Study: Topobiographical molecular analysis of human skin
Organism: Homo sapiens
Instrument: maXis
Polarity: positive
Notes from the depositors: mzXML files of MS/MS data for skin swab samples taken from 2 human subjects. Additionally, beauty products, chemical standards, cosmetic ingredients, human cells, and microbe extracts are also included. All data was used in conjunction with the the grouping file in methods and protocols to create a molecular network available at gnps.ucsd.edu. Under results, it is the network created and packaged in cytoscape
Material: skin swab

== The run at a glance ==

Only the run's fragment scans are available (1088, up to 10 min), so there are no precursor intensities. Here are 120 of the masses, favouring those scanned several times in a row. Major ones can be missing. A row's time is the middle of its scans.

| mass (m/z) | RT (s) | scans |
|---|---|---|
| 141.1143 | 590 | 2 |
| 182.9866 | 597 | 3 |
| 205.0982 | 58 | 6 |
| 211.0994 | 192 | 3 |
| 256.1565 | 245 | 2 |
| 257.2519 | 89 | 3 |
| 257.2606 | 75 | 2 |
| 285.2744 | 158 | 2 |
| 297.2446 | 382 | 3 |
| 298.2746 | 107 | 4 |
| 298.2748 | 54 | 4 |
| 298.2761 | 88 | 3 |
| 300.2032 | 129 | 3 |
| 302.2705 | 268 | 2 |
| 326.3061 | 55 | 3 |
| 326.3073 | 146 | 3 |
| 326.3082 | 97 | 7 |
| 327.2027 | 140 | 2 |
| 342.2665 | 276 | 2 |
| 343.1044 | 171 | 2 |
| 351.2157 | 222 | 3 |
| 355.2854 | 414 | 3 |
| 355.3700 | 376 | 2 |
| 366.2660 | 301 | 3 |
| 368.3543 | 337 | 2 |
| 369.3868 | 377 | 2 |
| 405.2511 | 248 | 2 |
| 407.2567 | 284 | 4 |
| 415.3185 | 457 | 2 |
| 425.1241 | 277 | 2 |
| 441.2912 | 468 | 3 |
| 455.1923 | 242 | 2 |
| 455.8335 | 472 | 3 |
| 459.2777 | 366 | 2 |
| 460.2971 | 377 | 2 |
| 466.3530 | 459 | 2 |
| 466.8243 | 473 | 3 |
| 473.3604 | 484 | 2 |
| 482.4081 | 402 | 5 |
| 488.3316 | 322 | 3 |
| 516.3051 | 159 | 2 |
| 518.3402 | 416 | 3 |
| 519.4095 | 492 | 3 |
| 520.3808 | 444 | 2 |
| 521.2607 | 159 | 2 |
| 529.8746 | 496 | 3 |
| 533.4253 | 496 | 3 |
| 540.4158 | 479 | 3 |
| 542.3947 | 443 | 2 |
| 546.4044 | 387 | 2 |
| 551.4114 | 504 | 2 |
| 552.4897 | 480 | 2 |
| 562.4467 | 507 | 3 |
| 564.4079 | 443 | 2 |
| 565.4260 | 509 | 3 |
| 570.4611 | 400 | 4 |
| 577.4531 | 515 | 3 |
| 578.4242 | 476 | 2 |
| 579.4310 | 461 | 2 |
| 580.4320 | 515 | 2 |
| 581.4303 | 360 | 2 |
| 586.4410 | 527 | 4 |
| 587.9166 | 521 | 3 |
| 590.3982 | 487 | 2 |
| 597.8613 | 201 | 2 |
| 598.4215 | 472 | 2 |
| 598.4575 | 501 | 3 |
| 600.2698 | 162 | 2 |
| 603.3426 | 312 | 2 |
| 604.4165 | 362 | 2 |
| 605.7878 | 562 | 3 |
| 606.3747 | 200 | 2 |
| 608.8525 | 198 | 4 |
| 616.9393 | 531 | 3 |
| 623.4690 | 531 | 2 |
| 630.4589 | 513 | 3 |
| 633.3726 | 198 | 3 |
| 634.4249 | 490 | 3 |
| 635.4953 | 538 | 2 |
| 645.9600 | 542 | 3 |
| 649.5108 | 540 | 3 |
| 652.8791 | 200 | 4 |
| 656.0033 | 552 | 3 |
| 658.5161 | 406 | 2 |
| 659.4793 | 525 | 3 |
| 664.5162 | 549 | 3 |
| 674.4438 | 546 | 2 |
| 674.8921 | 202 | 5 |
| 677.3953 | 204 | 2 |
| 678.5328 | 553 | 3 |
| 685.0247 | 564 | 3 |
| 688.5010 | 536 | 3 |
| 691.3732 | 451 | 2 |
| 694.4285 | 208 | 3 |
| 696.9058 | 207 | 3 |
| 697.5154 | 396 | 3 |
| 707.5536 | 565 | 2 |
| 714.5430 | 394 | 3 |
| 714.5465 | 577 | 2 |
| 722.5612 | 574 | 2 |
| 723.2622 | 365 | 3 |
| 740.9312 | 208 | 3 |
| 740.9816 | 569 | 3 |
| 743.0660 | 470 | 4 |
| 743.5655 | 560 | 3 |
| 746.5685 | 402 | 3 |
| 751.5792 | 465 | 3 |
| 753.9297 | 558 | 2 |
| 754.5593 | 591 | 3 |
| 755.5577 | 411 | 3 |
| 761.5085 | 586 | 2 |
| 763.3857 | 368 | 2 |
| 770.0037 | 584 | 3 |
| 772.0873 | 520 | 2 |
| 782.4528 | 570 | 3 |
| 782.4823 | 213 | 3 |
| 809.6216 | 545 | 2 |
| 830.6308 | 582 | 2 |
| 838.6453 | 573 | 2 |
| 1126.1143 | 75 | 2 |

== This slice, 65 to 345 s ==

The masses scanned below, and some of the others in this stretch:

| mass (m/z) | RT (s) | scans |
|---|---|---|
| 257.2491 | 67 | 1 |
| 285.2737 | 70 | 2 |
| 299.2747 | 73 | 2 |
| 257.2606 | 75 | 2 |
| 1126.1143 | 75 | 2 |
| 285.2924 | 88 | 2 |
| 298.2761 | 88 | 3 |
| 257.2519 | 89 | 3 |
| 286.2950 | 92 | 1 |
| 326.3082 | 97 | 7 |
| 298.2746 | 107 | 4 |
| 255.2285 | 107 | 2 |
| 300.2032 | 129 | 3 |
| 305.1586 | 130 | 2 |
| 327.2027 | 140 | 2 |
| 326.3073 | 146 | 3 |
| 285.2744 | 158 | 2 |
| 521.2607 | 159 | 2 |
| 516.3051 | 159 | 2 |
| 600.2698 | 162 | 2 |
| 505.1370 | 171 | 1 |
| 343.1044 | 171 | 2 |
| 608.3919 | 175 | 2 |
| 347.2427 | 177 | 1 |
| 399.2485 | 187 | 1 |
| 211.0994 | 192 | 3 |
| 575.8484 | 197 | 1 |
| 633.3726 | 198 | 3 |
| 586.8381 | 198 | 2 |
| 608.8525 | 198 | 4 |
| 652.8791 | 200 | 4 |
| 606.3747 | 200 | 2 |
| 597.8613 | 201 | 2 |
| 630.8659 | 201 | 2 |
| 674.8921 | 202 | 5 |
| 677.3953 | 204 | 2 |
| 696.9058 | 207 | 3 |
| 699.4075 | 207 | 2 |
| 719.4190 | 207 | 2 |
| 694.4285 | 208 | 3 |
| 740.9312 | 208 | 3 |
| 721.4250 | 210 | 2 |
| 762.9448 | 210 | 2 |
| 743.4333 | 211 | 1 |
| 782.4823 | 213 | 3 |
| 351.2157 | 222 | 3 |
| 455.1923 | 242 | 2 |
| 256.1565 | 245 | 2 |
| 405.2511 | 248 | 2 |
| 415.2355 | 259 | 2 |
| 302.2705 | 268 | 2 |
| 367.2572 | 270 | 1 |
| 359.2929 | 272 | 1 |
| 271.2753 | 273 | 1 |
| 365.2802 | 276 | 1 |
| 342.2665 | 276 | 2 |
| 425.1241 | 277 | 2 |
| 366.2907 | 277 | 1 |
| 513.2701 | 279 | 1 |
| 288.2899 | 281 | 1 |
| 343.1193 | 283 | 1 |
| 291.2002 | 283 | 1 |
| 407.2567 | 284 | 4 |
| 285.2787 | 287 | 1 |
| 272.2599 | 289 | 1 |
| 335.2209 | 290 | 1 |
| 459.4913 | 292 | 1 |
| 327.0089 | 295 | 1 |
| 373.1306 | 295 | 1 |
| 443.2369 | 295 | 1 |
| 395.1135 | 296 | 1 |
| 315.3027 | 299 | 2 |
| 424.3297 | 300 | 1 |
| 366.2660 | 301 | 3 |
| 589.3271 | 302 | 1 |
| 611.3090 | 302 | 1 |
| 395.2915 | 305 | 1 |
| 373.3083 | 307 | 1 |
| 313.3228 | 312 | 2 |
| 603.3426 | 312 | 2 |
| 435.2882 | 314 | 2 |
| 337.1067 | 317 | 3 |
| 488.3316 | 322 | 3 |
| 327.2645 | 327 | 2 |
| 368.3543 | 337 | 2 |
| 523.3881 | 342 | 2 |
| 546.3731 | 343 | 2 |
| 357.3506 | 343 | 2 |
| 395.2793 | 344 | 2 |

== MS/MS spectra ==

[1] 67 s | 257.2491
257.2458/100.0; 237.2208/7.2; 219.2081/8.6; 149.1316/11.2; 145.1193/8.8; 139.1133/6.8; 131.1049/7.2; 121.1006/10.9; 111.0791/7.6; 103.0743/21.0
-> Composition C16H33O2+; not identified further. May be an in-source fragment. (p = 1.00).
Peaks: 257.2458 precursor; 131.1049 C7H15O2+; 121.1006 C9H13+; 111.0791 C7H11O+; 103.0743 C5H11O2+

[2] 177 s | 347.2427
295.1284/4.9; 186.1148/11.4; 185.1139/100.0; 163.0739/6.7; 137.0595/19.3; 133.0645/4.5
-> Composition C16H36NaO6+; not identified further. (p = 0.98).
Peaks: 185.1139 C8H18NaO3+

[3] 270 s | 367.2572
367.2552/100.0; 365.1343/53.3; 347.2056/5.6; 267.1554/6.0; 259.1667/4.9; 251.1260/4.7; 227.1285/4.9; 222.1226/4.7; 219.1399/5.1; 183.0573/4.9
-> Tentative composition C18H36N2NaO4+. Another ion of the same compound would help confirm this.

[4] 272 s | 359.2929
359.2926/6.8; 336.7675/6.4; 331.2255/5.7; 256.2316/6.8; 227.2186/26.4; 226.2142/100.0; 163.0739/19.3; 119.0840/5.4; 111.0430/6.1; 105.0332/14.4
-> [M+H]+ of C19H38N2O4; probably CCCCCCCCCCCC(=O)NCCN(CCO)CCC(=O)O or a near isomer. (p = 0.71).
Peaks: 359.2926 precursor; 226.2142 C14H28NO+; 163.0739 C10H11O2+; 119.0840 C9H11+; 111.0430 C6H7O2+; 105.0332 C7H5O+

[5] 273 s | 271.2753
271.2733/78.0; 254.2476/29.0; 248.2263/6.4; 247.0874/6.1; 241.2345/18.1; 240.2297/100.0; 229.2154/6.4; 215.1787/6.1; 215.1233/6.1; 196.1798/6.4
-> Tentative composition C16H35N2O+. This scan alone may not settle the call. (p = 0.64).
Peaks: 271.2733 precursor; 254.2476 C16H32NO+ (NH3 lost); 240.2297 C15H30NO+ (CH5N lost)

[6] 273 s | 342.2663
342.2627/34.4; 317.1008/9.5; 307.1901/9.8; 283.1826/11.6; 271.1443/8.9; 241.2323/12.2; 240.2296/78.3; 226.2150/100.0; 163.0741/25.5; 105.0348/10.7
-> Tentative composition C19H36NO4+. This scan alone may not settle the call. (p = 0.66).
Peaks: 342.2627 precursor; 240.2296 C15H30NO+; 226.2150 C14H28NO+; 163.0741 C10H11O2+; 105.0348 C7H5O+

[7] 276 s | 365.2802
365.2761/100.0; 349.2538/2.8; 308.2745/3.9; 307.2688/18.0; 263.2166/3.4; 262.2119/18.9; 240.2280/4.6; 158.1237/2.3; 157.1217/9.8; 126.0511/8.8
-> [M+Na]+ of C19H38N2O3; probably Lauramidopropyl betaine, CCCCCCCCCCCC(=O)NCCC[N+](C)(C)CC(=O)[O-] or a near isomer. This scan alone may not settle the call. (p = 0.76).
Ranked candidates for C19H38N2O3 [M+Na]+: 0.42 Lauramidopropyl betaine, CCCCCCCCCCCC(=O)NCCC[N+](C)(C)CC(=O)[O-]; 0.58 other
Peaks: 365.2761 precursor; 307.2688 C17H36N2NaO+ (C2H2O2 lost); 240.2280 C15H30NO+; 157.1217 C9H17O2+; 126.0511 C4H9NNaO2+

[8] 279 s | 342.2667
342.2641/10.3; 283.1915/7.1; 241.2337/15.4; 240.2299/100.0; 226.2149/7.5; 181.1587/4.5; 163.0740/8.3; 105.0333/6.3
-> Tentative composition C19H36NO4+. (p = 0.65).
Peaks: 342.2641 precursor; 283.1915 C16H27O4+ (C3H9N lost); 240.2299 C15H30NO+; 226.2149 C14H28NO+; 181.1587 C12H21O+; 163.0740 C10H11O2+; 105.0333 C7H5O+

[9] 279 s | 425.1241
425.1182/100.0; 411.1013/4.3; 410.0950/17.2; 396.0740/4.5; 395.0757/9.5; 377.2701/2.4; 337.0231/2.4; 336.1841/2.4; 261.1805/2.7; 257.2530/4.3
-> Tentative composition C21H22NaO8+.

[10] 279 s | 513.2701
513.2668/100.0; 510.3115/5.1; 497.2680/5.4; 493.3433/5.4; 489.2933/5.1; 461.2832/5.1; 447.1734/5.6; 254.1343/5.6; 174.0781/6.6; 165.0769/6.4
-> Tentative composition C24H42NaO10+. Another ion of the same compound would help confirm this.

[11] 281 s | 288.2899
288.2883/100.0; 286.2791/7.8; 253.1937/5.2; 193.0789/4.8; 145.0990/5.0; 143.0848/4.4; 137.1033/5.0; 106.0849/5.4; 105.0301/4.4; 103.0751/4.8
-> Tentative composition C17H38NO2+. This scan alone may not settle the call.

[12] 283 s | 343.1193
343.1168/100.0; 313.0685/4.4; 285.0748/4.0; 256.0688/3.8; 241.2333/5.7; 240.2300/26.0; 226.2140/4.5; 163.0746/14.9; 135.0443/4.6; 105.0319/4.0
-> Reads as metal adduct ion. (p = 0.53)

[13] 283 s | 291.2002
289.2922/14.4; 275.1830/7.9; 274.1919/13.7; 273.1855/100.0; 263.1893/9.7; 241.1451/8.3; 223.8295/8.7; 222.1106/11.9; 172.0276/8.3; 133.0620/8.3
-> Ion C15H31O3S+, likely [M+H]+ of C15H30O3S; structure open. This scan alone may not settle the call. (p = 0.71).
Peaks: 273.1855 C15H29O2S+ (H2O lost)

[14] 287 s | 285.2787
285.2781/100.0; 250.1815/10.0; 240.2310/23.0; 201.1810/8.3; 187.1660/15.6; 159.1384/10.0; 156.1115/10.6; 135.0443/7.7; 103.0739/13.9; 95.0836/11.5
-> Tentative composition C18H37O2+. This scan alone may not settle the call.

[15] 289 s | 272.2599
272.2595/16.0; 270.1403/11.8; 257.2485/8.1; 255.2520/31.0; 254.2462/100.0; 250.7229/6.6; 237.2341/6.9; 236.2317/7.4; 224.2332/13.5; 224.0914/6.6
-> Tentative composition C16H34NO2+. (p = 0.83).
Peaks: 272.2595 precursor; 254.2462 C16H32NO+ (H2O lost)

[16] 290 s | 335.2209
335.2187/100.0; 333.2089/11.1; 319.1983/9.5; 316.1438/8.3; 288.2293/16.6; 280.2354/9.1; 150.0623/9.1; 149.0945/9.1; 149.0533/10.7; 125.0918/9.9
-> Tentative composition C20H31O4+. This scan alone may not settle the call.

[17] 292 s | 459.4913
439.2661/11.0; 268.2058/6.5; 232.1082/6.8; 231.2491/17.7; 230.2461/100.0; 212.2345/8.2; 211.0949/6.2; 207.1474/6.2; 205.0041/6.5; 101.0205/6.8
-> Tentative composition C28H63N2O2+. This scan alone may not settle the call. (p = 0.71).
Peaks: 230.2461 C14H32NO+; 212.2345 C14H30N+

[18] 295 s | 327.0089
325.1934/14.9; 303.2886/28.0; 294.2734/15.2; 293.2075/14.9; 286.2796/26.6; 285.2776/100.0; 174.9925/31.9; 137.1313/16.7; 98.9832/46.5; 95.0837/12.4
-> Tentative composition C9H19Cl3O4P+. This scan alone may not settle the call. Some main peaks are unassigned, so the spectrum may be mixed.

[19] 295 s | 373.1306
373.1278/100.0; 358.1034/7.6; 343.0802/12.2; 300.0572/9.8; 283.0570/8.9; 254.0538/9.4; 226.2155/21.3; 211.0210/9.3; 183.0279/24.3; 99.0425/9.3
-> [M+H]+ of C20H20O7; probably Tangeritin, COc1ccc(-c2cc(=O)c3c(OC)c(OC)c(OC)c(OC)c3o2)cc1 or a near isomer.

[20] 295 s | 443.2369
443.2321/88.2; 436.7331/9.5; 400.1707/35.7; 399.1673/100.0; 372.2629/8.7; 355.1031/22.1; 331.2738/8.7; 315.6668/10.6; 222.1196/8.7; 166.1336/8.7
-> Tentative composition C28H31N2O3+. (p = 0.86). Class: Benzopyrans.
Peaks: 443.2321 precursor; 399.1673 C25H23N2O3+ (C3H8 lost)

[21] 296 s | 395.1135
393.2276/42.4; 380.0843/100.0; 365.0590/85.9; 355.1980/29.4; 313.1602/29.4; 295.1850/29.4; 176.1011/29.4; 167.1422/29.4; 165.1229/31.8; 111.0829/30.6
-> Comes out with scan 19, and the two masses fit one molecule, C20H20O7, as [M+H]+ there and [M+Na]+ here. The ion is then C20H20NaO7+.

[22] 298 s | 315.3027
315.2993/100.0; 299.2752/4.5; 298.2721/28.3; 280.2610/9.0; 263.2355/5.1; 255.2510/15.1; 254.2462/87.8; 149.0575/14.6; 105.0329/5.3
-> Ion C18H39N2O2+, likely [M+H]+ of C18H38N2O2; structure open. (p = 0.92).
Peaks: 315.2993 precursor; 298.2721 C18H36NO2+ (NH3 lost); 280.2610 C18H34NO+ (H2O + NH3 lost); 254.2462 C16H32NO+ (C2H7NO lost)

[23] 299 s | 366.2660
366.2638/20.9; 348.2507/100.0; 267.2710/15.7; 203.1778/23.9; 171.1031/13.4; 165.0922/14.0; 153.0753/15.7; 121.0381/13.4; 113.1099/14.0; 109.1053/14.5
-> Tentative composition C21H36NO4+. This scan alone may not settle the call.

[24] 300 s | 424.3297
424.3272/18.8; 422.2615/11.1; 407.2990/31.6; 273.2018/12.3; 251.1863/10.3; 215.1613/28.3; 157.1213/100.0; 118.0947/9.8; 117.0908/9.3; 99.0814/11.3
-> Tentative composition C21H46NO7+. This scan alone may not settle the call. (p = 0.71).
Ranked candidates for C21H42O7 [M+NH4]+: 0.30 C=CCOCC(C)OCC(C)OCC(C)OCC(C)OCC(C)OCC(C)O; 0.70 other
Peaks: 424.3272 precursor; 407.2990 C21H43O7+ (NH3 lost); 251.1863 C12H27O5+; 215.1613 C12H23O3+; 157.1213 C9H17O2+; 117.0908 C6H13O2+; 99.0814 C6H11O+

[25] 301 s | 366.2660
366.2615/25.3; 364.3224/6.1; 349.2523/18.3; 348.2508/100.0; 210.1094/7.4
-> Tentative composition C21H36NO4+. This scan alone may not settle the call. (p = 0.71).
Peaks: 366.2615 precursor; 348.2508 C21H34NO3+ (H2O lost); 210.1094 C11H16NO3+

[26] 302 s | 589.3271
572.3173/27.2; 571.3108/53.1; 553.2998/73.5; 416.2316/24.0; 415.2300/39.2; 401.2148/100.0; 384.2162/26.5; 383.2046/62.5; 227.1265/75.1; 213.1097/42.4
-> Tentative composition C29H49O12+.
Peaks: 571.3108 C29H47O11+ (H2O lost); 553.2998 C29H45O10+ (2 H2O lost); 415.2300 C21H35O8+; 401.2148 C20H33O8+; 383.2046 C20H31O7+; 227.1265 C12H19O4+; 213.1097 C11H17O4+

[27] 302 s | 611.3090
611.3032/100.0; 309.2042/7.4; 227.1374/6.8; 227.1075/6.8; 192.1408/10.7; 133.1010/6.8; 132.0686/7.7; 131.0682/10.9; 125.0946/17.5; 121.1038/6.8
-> Tentative composition C29H48NaO12+.
Peaks: 611.3032 precursor; 227.1374 C14H20NaO+; 227.1075 C15H15O2+; 133.1010 C10H13+; 131.0682 C6H11O3+

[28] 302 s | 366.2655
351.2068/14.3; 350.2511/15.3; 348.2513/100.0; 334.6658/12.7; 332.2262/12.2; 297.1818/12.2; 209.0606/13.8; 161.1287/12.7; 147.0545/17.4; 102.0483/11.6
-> Tentative composition C21H36NO4+. This scan alone may not settle the call.

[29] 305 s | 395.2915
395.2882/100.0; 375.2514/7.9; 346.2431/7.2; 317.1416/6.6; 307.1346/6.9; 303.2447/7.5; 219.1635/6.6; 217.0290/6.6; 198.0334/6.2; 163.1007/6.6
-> Composition C20H40N2NaO4+; not identified further. Another ion of the same compound would help confirm this.

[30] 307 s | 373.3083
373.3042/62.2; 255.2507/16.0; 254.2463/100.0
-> [M+H]+ of C20H40N2O4; probably CCCCCCCCCCCCCC(=O)NCCN(CCO)CC(=O)O or a near isomer. (p = 0.81). Class: Carboxylic acids and derivatives.
Peaks: 373.3042 precursor; 254.2463 C16H32NO+

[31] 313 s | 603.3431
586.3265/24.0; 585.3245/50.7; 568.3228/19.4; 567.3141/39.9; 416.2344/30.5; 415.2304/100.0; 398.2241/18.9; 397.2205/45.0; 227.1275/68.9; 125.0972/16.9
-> Tentative composition C30H51O12+.
Peaks: 585.3245 C30H49O11+ (H2O lost); 567.3141 C30H47O10+ (2 H2O lost); 415.2304 C21H35O8+; 397.2205 C21H33O7+; 227.1275 C12H19O4+; 125.0972 C8H13O+

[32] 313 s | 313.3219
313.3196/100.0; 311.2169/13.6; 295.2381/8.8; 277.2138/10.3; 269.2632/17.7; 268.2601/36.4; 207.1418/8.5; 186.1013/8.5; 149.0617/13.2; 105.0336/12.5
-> Tentative composition C19H41N2O+. This scan alone may not settle the call.

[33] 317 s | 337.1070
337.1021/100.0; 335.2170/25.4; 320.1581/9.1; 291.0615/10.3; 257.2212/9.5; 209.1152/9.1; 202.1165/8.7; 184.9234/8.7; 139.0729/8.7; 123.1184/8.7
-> Composition C18H18NaO5+; not identified further. Another ion of the same compound would help confirm this.

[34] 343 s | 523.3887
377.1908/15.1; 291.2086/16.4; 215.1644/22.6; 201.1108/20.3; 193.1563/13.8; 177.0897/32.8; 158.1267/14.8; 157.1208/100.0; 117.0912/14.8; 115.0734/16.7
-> Ion C27H55O9+, likely [M+H]+ of C27H54O9; structure open. This scan alone may not settle the call. (p = 0.73).
Ranked candidates for C27H54O9 [M+H]+: 0.10 C=CCOCC(C)OCC(C)OCC(C)OCC(C)OCC(C)OCC(C)OCC(C)OCC(C)O (in silico); 0.03 C=CCOC(C)COC(C)COC(C)COC(C)COC(C)COC(C)COC(C)COC(C)CO (in silico); 0.87 other
Peaks: 215.1644 C12H23O3+; 201.1108 C10H17O4+; 193.1563 C13H21O+; 177.0897 C11H13O2+; 157.1208 C9H17O2+; 117.0912 C6H13O2+; 115.0734 C6H11O2+

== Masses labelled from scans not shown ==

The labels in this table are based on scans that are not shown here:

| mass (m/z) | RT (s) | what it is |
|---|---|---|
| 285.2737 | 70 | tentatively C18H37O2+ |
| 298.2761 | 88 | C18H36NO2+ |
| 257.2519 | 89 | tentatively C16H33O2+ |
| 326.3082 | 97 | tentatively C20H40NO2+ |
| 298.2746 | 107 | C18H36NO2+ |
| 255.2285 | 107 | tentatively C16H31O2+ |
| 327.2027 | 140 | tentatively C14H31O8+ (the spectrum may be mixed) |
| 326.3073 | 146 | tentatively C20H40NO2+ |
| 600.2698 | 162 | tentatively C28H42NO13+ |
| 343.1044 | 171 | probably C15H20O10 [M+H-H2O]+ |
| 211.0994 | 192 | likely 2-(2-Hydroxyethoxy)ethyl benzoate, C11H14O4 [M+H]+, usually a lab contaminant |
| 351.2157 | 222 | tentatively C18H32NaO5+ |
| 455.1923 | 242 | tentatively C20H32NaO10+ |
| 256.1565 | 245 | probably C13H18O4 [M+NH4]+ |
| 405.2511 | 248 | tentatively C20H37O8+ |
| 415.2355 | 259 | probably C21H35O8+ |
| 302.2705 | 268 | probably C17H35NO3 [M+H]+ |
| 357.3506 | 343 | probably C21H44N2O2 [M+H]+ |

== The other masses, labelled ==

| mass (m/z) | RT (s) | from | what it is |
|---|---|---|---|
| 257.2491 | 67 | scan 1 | C16H33O2+ |
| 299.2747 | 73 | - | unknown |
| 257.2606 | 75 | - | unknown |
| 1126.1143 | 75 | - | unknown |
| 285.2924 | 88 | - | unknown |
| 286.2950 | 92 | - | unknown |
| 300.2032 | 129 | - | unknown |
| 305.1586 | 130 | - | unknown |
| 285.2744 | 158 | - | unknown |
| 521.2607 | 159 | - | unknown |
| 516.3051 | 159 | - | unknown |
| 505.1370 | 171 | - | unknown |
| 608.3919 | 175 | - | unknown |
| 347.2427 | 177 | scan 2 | C16H36NaO6+ |
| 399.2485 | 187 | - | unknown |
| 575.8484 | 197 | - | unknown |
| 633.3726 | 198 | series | probably an ethoxylated polymer, in a series with steps of C2H4O |
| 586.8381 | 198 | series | probably an ethoxylated polymer, in a series with steps of C2H4O |
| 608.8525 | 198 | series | probably an ethoxylated polymer, in a series with steps of C2H4O |
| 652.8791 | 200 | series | probably an ethoxylated polymer, in a series with steps of C2H4O |
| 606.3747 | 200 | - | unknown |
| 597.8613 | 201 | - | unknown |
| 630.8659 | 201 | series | probably an ethoxylated polymer, in a series with steps of C2H4O |
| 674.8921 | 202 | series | probably an ethoxylated polymer, in a series with steps of C2H4O |
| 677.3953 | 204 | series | probably an ethoxylated polymer, in a series with steps of C2H4O |
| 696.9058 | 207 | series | probably an ethoxylated polymer, in a series with steps of C2H4O |
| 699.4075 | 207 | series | probably an ethoxylated polymer, in a series with steps of C2H4O |
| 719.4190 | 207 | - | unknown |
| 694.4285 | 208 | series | probably an ethoxylated polymer, in a series with steps of C2H4O |
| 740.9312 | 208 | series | probably an ethoxylated polymer, in a series with steps of C2H4O |
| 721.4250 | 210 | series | probably an ethoxylated polymer, in a series with steps of C2H4O |
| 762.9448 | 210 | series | probably an ethoxylated polymer, in a series with steps of C2H4O |
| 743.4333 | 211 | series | probably an ethoxylated polymer, in a series with steps of C2H4O |
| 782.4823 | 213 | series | probably an ethoxylated polymer, in a series with steps of C2H4O |
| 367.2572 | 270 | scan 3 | tentatively C18H36N2NaO4+ |
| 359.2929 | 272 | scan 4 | likely CCCCCCCCCCCC(=O)NCCN(CCO)CCC(=O)O or an isomer, C19H38N2O4 [M+H]+, usually a lab contaminant |
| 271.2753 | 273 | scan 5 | tentatively C16H35N2O+ |
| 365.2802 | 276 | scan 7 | likely Lauramidopropyl betaine or an isomer, C19H38N2O3 [M+Na]+, usually a lab contaminant |
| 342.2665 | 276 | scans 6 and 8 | tentatively C19H36NO4+ |
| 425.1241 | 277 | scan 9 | tentatively C21H22NaO8+ |
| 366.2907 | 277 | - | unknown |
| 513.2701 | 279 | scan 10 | tentatively C24H42NaO10+ |
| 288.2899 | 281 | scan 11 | tentatively C17H38NO2+ |
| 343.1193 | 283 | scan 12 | probably a metal adduct ion |
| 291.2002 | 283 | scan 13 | probably C15H30O3S [M+H]+ |
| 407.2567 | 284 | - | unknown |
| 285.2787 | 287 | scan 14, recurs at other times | tentatively C18H37O2+ (perhaps background, or a peak's tail) |
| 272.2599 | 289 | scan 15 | tentatively C16H34NO2+ |
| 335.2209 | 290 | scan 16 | tentatively C20H31O4+ |
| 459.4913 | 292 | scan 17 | tentatively C28H63N2O2+ |
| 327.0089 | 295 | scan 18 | tentatively C9H19Cl3O4P+ (the spectrum may be mixed) |
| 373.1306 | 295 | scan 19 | likely Tangeritin or an isomer, C20H20O7 [M+H]+ |
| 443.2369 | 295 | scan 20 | tentatively C28H31N2O3+ |
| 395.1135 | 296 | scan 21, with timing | probably [M+Na]+ of the molecule that gives 373.1306 (likely Tangeritin or an isomer) |
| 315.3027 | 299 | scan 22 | probably C18H38N2O2 [M+H]+ |
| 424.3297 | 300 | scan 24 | tentatively C21H46NO7+ |
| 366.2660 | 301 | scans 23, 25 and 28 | tentatively C21H36NO4+ |
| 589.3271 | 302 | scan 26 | tentatively C29H49O12+ |
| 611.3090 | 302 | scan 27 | tentatively C29H48NaO12+ |
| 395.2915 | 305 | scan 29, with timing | probably [M+Na]+ of the molecule that gives 373.3083 (likely CCCCCCCCCCCCCC(=O)NCCN(CCO)CC(=O)O or an isomer), usually a lab contaminant |
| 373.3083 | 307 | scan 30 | likely CCCCCCCCCCCCCC(=O)NCCN(CCO)CC(=O)O or an isomer, C20H40N2O4 [M+H]+, usually a lab contaminant |
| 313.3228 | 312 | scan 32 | tentatively C19H41N2O+ |
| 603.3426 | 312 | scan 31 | tentatively C30H51O12+ |
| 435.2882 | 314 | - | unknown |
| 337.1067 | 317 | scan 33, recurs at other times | probably C18H18NaO5+ (perhaps background, or a peak's tail) |
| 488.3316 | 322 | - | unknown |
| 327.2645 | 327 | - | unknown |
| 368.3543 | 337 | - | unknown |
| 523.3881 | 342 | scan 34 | probably C27H54O9 [M+H]+ |
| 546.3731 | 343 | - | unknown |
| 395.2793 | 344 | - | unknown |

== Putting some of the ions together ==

- At 295 s, 2 masses probably come from one molecule, likely Tangeritin or an isomer (C20H20O7): 373.1306 [M+H]+ and 395.1135 [M+Na]+.
- At 307 s, 2 masses probably come from one molecule, likely CCCCCCCCCCCCCC(=O)NCCN(CCO)CC(=O)O or an isomer (C20H40N2O4), usually a lab contaminant: 373.3083 [M+H]+ and 395.2915 [M+Na]+.